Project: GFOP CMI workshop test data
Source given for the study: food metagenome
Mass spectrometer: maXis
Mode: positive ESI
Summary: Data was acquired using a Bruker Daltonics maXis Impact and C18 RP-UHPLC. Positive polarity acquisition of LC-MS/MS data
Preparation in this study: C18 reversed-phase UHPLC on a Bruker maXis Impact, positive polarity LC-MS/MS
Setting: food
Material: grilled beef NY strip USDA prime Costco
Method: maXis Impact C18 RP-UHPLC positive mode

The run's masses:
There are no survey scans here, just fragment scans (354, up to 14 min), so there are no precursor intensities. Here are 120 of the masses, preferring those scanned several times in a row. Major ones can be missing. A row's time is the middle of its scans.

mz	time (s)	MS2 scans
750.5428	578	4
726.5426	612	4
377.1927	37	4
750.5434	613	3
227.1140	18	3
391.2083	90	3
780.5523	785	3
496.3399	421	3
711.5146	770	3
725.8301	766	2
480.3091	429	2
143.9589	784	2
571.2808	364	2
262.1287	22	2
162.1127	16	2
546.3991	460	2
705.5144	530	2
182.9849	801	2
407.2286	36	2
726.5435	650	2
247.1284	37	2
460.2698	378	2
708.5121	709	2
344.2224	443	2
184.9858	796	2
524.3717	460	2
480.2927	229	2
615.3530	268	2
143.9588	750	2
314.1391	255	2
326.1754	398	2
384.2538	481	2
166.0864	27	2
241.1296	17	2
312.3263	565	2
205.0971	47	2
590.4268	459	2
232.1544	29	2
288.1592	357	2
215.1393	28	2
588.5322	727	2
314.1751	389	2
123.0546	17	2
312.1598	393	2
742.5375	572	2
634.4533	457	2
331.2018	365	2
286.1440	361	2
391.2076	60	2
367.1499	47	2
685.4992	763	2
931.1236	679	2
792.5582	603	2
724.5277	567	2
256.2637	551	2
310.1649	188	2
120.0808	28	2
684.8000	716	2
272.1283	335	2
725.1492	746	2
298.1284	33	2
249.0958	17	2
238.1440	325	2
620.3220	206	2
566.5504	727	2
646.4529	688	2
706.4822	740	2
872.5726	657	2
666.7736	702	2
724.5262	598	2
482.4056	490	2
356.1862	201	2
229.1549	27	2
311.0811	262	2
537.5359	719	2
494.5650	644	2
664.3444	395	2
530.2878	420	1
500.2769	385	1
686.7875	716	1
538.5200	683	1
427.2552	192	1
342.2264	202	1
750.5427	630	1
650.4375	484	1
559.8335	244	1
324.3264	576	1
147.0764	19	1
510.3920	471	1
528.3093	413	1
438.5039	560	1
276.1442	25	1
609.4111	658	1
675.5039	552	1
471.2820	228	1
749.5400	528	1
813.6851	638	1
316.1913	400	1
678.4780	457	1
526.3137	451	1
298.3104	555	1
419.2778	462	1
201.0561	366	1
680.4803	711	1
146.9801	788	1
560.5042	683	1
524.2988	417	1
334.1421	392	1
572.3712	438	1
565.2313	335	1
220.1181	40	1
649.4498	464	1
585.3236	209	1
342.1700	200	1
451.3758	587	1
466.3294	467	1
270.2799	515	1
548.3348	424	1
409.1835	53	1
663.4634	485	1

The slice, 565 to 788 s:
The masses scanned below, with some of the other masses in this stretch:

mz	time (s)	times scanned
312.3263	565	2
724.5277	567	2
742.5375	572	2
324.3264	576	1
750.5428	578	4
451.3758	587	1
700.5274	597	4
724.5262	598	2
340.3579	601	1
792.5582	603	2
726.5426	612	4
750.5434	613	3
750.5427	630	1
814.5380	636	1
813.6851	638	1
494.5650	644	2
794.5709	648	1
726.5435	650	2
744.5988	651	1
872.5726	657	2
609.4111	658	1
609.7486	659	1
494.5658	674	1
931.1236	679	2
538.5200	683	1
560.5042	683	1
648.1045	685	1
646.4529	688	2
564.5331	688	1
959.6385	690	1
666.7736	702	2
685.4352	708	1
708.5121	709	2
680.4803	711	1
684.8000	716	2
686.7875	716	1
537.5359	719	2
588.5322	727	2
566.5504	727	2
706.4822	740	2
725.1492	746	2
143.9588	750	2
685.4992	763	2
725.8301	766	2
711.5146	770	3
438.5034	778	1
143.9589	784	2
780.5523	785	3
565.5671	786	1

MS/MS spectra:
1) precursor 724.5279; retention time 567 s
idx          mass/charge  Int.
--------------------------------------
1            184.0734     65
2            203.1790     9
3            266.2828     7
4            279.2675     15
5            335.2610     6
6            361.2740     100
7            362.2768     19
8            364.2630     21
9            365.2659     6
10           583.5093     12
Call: Ion formula C41H75NO7P+; adduct and structure open. (p = 1.00).
Peak assignments:
  m/z 184.0734 C5H15NO4P+
  m/z 203.1790 C15H23+
  m/z 279.2675 C19H35O+
  m/z 361.2740 C23H37O3+
  m/z 364.2630 C25H34NO+
  m/z 583.5093 C39H67O3+

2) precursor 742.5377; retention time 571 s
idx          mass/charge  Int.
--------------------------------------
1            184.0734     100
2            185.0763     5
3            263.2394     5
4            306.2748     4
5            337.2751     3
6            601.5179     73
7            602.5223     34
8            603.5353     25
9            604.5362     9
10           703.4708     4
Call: Ion formula C41H77NO8P+; adduct and structure open. (p = 0.99). Class: Glycerophospholipids.
Peak assignments:
  m/z 184.0734 C5H15NO4P+
  m/z 601.5179 C39H69O4+
  m/z 603.5353 C39H71O4+

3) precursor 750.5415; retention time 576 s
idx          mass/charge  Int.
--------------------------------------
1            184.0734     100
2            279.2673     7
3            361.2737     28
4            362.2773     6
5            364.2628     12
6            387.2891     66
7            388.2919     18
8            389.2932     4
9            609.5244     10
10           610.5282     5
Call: Ion formula C43H77NO7P+; adduct and structure open. (p = 0.95). Class: Glycerophospholipids.
Peak assignments:
  m/z 184.0734 C5H15NO4P+
  m/z 279.2673 C19H35O+
  m/z 361.2737 C23H37O3+
  m/z 364.2628 C25H34NO+
  m/z 387.2891 C25H39O3+
  m/z 609.5244 C41H69O3+

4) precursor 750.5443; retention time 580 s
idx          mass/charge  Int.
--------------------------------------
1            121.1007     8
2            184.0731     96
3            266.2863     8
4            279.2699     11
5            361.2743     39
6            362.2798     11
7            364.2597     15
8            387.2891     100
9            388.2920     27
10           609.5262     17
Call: Ion formula C43H77NO7P+; adduct and structure open. (p = 1.00).
Peak assignments:
  m/z 121.1007 C9H13+
  m/z 184.0731 C5H15NO4P+
  m/z 361.2743 C23H37O3+
  m/z 364.2597 C18H39NO4P+
  m/z 387.2891 C25H39O3+
  m/z 609.5262 C41H69O3+

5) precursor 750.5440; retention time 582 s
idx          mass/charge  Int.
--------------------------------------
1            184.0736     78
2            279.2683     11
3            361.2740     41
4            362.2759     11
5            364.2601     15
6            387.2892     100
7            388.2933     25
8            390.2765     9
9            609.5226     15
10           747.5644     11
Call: Ion formula C43H77NO7P+; adduct and structure open. (p = 1.00).
Peak assignments:
  m/z 184.0736 C5H15NO4P+
  m/z 279.2683 C19H35O+
  m/z 361.2740 C23H37O3+
  m/z 364.2601 C18H39NO4P+
  m/z 387.2892 C25H39O3+
  m/z 390.2765 C20H41NO4P+

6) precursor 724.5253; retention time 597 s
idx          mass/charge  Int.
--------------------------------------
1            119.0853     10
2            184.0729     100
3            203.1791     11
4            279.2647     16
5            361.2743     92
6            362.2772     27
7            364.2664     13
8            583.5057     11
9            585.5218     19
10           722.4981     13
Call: Ion formula C41H75NO7P+; adduct and structure open. (p = 0.99). Class: Glycerophospholipids.
Peak assignments:
  m/z 119.0853 C9H11+
  m/z 184.0729 C5H15NO4P+
  m/z 203.1791 C15H23+
  m/z 361.2743 C23H37O3+
  m/z 585.5218 C39H69O3+

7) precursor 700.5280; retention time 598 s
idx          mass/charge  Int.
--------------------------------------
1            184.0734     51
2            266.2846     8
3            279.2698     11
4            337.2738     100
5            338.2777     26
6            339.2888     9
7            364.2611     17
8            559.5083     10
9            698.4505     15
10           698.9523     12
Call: Ion formula C39H75NO7P+; adduct and structure open. (p = 1.00).
Peak assignments:
  m/z 184.0734 C5H15NO4P+
  m/z 266.2846 C18H36N+
  m/z 337.2738 C21H37O3+
  m/z 339.2888 C21H39O3+
  m/z 364.2611 C18H39NO4P+
  m/z 559.5083 C37H67O3+

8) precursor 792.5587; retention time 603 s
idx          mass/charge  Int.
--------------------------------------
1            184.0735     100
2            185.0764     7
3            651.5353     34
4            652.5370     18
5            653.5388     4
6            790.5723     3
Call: Ion formula C45H79NO8P+; adduct and structure open. (p = 0.97). Class: Glycerophospholipids.
Peak assignments:
  m/z 184.0735 C5H15NO4P+
  m/z 651.5353 C43H71O4+

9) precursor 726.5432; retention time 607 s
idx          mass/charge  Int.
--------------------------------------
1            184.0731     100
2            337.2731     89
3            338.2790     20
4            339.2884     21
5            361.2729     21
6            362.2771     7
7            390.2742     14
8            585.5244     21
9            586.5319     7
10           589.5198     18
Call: Ion formula C41H77NO7P+; adduct and structure open. (p = 0.99). Class: Glycerophospholipids.
Peak assignments:
  m/z 184.0731 C5H15NO4P+
  m/z 337.2731 C21H37O3+
  m/z 339.2884 C21H39O3+
  m/z 361.2729 C23H37O3+
  m/z 585.5244 C39H69O3+
  m/z 586.5319 C35H73NO3P+
  m/z 589.5198 C38H69O4+

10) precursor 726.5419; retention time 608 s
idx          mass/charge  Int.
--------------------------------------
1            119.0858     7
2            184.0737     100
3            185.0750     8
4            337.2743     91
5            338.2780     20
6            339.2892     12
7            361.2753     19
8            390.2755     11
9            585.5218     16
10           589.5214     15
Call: Ion formula C41H77NO7P+; adduct and structure open. (p = 0.99). Class: Glycerophospholipids.
Peak assignments:
  m/z 119.0858 C9H11+
  m/z 184.0737 C5H15NO4P+
  m/z 337.2743 C21H37O3+
  m/z 339.2892 C21H39O3+
  m/z 390.2755 C20H41NO4P+
  m/z 585.5218 C39H69O3+
  m/z 589.5214 C38H69O4+

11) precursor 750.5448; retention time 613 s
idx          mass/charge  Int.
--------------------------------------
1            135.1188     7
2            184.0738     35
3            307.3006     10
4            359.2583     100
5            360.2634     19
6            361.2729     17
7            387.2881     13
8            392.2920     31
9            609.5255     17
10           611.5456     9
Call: Ion formula C43H77NO7P+; adduct and structure open. (p = 1.00). Class: Glycerophospholipids.
Peak assignments:
  m/z 184.0738 C5H15NO4P+
  m/z 307.3006 C21H39O+
  m/z 359.2583 C23H35O3+
  m/z 361.2729 C23H37O3+
  m/z 387.2881 C25H39O3+
  m/z 392.2920 C20H43NO4P+
  m/z 609.5255 C41H69O3+

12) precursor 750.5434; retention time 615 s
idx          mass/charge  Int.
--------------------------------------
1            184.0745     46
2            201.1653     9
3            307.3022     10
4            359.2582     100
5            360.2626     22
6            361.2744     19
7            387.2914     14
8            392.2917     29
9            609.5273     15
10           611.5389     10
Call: Ion formula C43H77NO7P+; adduct and structure open. (p = 1.00).
Peak assignments:
  m/z 359.2582 C23H35O3+
  m/z 361.2744 C23H37O3+
  m/z 392.2917 C20H43NO4P+
  m/z 611.5389 C41H71O3+

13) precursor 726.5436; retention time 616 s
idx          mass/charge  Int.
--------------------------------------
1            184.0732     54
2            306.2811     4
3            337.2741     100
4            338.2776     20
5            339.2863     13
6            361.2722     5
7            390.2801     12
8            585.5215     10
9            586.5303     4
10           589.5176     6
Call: Ion formula C41H77NO7P+; adduct and structure open. (p = 0.99).
Peak assignments:
  m/z 184.0732 C5H15NO4P+
  m/z 337.2741 C21H37O3+
  m/z 390.2801 C27H36NO+
  m/z 589.5176 C38H69O4+

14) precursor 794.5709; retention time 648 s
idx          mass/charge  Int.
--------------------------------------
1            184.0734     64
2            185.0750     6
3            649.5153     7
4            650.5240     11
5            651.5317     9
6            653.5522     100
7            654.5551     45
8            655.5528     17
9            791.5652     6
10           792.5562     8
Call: Ion formula C45H81NO8P+; adduct and structure open. (p = 1.00). Class: Glycerophospholipids.
Peak assignments:
  m/z 184.0734 C5H15NO4P+
  m/z 649.5153 C36H74O7P+
  m/z 651.5317 C36H76O7P+
  m/z 653.5522 C43H73O4+

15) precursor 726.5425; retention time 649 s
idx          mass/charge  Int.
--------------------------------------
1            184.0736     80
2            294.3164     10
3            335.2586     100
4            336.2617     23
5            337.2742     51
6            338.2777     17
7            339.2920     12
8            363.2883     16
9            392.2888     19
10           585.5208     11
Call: Ion formula C41H77NO7P+; adduct and structure open. (p = 0.95). Class: Glycerophospholipids.
Peak assignments:
  m/z 184.0736 C5H15NO4P+
  m/z 294.3164 C20H40N+
  m/z 335.2586 C21H35O3+
  m/z 337.2742 C21H37O3+
  m/z 339.2920 C24H37N+•
  m/z 363.2883 C23H39O3+

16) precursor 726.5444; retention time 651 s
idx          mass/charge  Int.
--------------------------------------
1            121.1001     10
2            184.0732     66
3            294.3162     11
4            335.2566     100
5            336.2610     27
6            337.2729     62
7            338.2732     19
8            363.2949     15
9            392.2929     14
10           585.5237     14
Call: Ion formula C41H77NO7P+; adduct and structure open. (p = 0.95). Class: Glycerophospholipids.
Peak assignments:
  m/z 184.0732 C5H15NO4P+
  m/z 294.3162 C20H40N+
  m/z 337.2729 C21H37O3+
  m/z 392.2929 C20H43NO4P+
  m/z 585.5237 C39H69O3+

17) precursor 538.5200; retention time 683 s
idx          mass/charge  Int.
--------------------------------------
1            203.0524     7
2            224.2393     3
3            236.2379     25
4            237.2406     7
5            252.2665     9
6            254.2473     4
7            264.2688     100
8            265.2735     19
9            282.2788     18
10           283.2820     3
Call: Cer 18:1;O2/16:0, C34H67NO3, [M+H]+; ceramide by its class-specific fragments.
Peak assignments:
  m/z 236.2379 C16H30N+
  m/z 254.2473 C16H32NO+
  m/z 264.2688 C18H34N+
  m/z 282.2788 C18H36NO+

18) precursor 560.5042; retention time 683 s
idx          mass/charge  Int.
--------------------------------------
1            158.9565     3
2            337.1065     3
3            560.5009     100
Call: Appears at about the same time as scan 17, and together they fit one molecule, C34H67NO3, as [M+H]+ there and [M+Na]+ here. That would make the ion C34H67NNaO3+.

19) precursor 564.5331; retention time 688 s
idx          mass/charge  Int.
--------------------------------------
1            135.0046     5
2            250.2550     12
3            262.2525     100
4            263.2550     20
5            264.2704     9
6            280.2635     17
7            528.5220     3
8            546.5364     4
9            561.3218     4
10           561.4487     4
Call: Likely formula C36H69NO3 ([M+H]+, ion C36H70NO3+). A better scan would help confirm this. (p = 0.71).
Peak assignments:
  m/z 262.2525 C18H32N+
  m/z 280.2635 C18H34NO+

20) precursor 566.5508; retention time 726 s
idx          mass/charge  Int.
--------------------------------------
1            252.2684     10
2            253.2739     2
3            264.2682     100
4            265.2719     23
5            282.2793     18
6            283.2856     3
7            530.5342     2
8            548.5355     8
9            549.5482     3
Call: Fragments are those of a ceramide. Mass fits Cer 18:1;O2/18:0, C36H71NO3, as [M+H]+.
Peak assignments:
  m/z 252.2684 C17H34N+
  m/z 264.2682 C18H34N+
  m/z 282.2793 C18H36NO+

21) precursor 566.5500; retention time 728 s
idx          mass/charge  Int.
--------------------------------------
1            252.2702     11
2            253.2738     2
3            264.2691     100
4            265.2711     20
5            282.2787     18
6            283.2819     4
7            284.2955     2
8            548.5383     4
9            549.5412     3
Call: Lipid: Cer 18:1;O2/18:0 (C36H71NO3, [M+H]+).
Peak assignments:
  m/z 264.2691 C18H34N+
  m/z 282.2787 C18H36NO+
  m/z 548.5383 C36H70NO2+ loss of H2O

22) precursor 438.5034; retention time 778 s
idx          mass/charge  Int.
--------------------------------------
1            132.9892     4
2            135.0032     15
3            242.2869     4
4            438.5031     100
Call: Ion formula probably C30H64N+.

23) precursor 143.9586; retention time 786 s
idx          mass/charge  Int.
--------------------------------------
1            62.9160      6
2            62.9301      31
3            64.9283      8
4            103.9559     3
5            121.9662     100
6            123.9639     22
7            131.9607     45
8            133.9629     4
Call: Likely inorganic or metal-containing ion. (p = 0.80)

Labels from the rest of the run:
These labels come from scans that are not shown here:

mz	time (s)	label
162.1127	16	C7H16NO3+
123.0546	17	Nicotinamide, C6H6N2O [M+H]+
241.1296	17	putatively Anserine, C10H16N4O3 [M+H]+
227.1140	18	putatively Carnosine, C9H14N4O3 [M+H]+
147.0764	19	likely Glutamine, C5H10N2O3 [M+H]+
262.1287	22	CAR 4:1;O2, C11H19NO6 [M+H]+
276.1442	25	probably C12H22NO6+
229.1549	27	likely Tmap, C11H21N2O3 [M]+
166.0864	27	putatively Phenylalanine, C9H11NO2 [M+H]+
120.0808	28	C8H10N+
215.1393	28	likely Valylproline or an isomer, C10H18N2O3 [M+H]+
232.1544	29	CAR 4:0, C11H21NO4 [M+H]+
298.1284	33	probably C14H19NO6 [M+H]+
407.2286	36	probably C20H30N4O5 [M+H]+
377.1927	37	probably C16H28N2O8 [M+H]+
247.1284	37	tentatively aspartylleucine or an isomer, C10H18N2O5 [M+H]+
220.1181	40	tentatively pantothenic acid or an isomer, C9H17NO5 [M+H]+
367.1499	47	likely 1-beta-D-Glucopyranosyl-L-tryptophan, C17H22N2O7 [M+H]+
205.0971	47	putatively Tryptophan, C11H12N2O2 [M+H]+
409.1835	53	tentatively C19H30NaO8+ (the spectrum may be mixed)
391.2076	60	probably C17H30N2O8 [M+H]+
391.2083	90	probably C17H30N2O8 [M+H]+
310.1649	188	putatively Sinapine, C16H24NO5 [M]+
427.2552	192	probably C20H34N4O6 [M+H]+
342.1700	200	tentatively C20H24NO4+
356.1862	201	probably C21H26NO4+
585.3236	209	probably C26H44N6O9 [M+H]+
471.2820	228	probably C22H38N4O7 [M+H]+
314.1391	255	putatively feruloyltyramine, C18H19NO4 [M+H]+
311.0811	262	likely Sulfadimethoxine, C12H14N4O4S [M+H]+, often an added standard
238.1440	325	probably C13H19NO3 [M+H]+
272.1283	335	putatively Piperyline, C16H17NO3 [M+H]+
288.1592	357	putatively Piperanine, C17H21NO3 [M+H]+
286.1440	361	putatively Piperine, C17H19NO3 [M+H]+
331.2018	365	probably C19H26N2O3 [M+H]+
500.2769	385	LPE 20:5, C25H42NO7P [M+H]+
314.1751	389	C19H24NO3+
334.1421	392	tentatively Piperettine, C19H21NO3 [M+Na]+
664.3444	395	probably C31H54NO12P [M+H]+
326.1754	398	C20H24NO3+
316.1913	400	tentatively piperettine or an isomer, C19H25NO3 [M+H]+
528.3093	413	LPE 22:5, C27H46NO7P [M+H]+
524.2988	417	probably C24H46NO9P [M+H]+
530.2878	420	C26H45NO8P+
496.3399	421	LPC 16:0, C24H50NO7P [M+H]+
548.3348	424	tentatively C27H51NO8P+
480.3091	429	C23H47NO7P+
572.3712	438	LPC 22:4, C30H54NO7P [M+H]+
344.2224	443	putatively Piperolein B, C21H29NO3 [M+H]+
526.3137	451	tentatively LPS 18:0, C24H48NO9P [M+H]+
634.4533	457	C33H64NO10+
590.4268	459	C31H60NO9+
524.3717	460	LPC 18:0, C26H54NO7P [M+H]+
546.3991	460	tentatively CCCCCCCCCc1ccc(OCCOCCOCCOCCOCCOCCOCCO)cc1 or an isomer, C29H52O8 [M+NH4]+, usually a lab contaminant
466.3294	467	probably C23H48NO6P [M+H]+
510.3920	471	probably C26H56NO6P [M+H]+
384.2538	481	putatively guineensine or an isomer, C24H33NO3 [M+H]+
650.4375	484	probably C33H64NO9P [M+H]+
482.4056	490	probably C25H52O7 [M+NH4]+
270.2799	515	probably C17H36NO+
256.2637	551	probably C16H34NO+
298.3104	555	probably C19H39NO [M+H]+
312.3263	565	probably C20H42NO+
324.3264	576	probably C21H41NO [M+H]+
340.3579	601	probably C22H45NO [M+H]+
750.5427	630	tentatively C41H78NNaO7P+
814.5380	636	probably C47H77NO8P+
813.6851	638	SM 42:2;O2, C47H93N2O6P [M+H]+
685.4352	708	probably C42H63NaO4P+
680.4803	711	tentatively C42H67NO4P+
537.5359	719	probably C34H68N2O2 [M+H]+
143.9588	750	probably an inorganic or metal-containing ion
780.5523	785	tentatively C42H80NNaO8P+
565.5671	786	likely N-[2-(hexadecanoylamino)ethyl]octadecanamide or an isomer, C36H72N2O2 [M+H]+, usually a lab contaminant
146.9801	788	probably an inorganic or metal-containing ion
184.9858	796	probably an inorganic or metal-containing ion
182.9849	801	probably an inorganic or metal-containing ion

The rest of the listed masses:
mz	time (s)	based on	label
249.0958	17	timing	probably [M+Na]+ of the molecule that gives 227.1140 (putatively Carnosine)
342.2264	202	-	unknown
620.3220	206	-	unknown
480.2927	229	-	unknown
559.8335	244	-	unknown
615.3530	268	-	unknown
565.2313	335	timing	probably [2M+Na]+ of the molecule that gives 272.1283 (putatively Piperyline)
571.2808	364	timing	probably [2M+H]+ of the molecule that gives 286.1440 (putatively Piperine)
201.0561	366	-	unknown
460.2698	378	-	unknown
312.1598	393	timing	probably [M+H]+ of the molecule that gives 334.1421 (tentatively Piperettine)
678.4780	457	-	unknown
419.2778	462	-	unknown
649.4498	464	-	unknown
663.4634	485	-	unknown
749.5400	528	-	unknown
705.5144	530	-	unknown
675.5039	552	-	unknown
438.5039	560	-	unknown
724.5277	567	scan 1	C41H75NO7P+
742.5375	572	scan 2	C41H77NO8P+
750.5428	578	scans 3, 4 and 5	C43H77NO7P+
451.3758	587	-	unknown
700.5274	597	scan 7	C39H75NO7P+
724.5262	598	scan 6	C41H75NO7P+
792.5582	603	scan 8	C45H79NO8P+
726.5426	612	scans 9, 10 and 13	C41H77NO7P+
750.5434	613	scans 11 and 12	C43H77NO7P+
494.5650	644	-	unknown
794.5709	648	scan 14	C45H81NO8P+
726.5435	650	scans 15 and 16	C41H77NO7P+
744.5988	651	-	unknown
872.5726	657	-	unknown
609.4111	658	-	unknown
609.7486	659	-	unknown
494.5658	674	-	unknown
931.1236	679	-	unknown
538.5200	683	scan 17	Cer 18:1;O2/16:0, C34H67NO3 [M+H]+
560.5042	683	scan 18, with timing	probably [M+Na]+ of the molecule that gives 538.5200 (Cer 18:1;O2/16:0)
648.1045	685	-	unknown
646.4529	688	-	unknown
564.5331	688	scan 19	probably C36H69NO3 [M+H]+
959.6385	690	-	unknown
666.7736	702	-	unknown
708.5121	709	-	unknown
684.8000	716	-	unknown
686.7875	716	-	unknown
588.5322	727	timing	probably [M+Na]+ of the molecule that gives 566.5504 (Cer 18:1;O2/18:0)
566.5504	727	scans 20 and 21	Cer 18:1;O2/18:0, C36H71NO3 [M+H]+
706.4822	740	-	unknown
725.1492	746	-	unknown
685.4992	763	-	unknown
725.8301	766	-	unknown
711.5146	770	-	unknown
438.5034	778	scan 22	tentatively C30H64N+
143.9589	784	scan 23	probably an inorganic or metal-containing ion

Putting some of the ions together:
- At 18 s, 2 masses probably come from one molecule, putatively Carnosine (C9H14N4O3): 227.1140 [M+H]+ and 249.0958 [M+Na]+.
- At 335 s, 2 masses probably come from one molecule, putatively Piperyline (C16H17NO3): 272.1283 [M+H]+ and 565.2313 [2M+Na]+.
- At 361 s, 2 masses probably come from one molecule, putatively Piperine (C17H19NO3): 286.1440 [M+H]+ and 571.2808 [2M+H]+.
- At 392 s, 2 masses probably come from one molecule, tentatively Piperettine (C19H21NO3): 334.1421 [M+Na]+ and 312.1598 [M+H]+.
- At 683 s, 2 masses probably come from one molecule, Cer 18:1;O2/16:0 (C34H67NO3): 538.5200 [M+H]+ and 560.5042 [M+Na]+.
- At 727 s, 2 masses probably come from one molecule, Cer 18:1;O2/18:0 (C36H71NO3): 566.5504 [M+H]+ and 588.5322 [M+Na]+.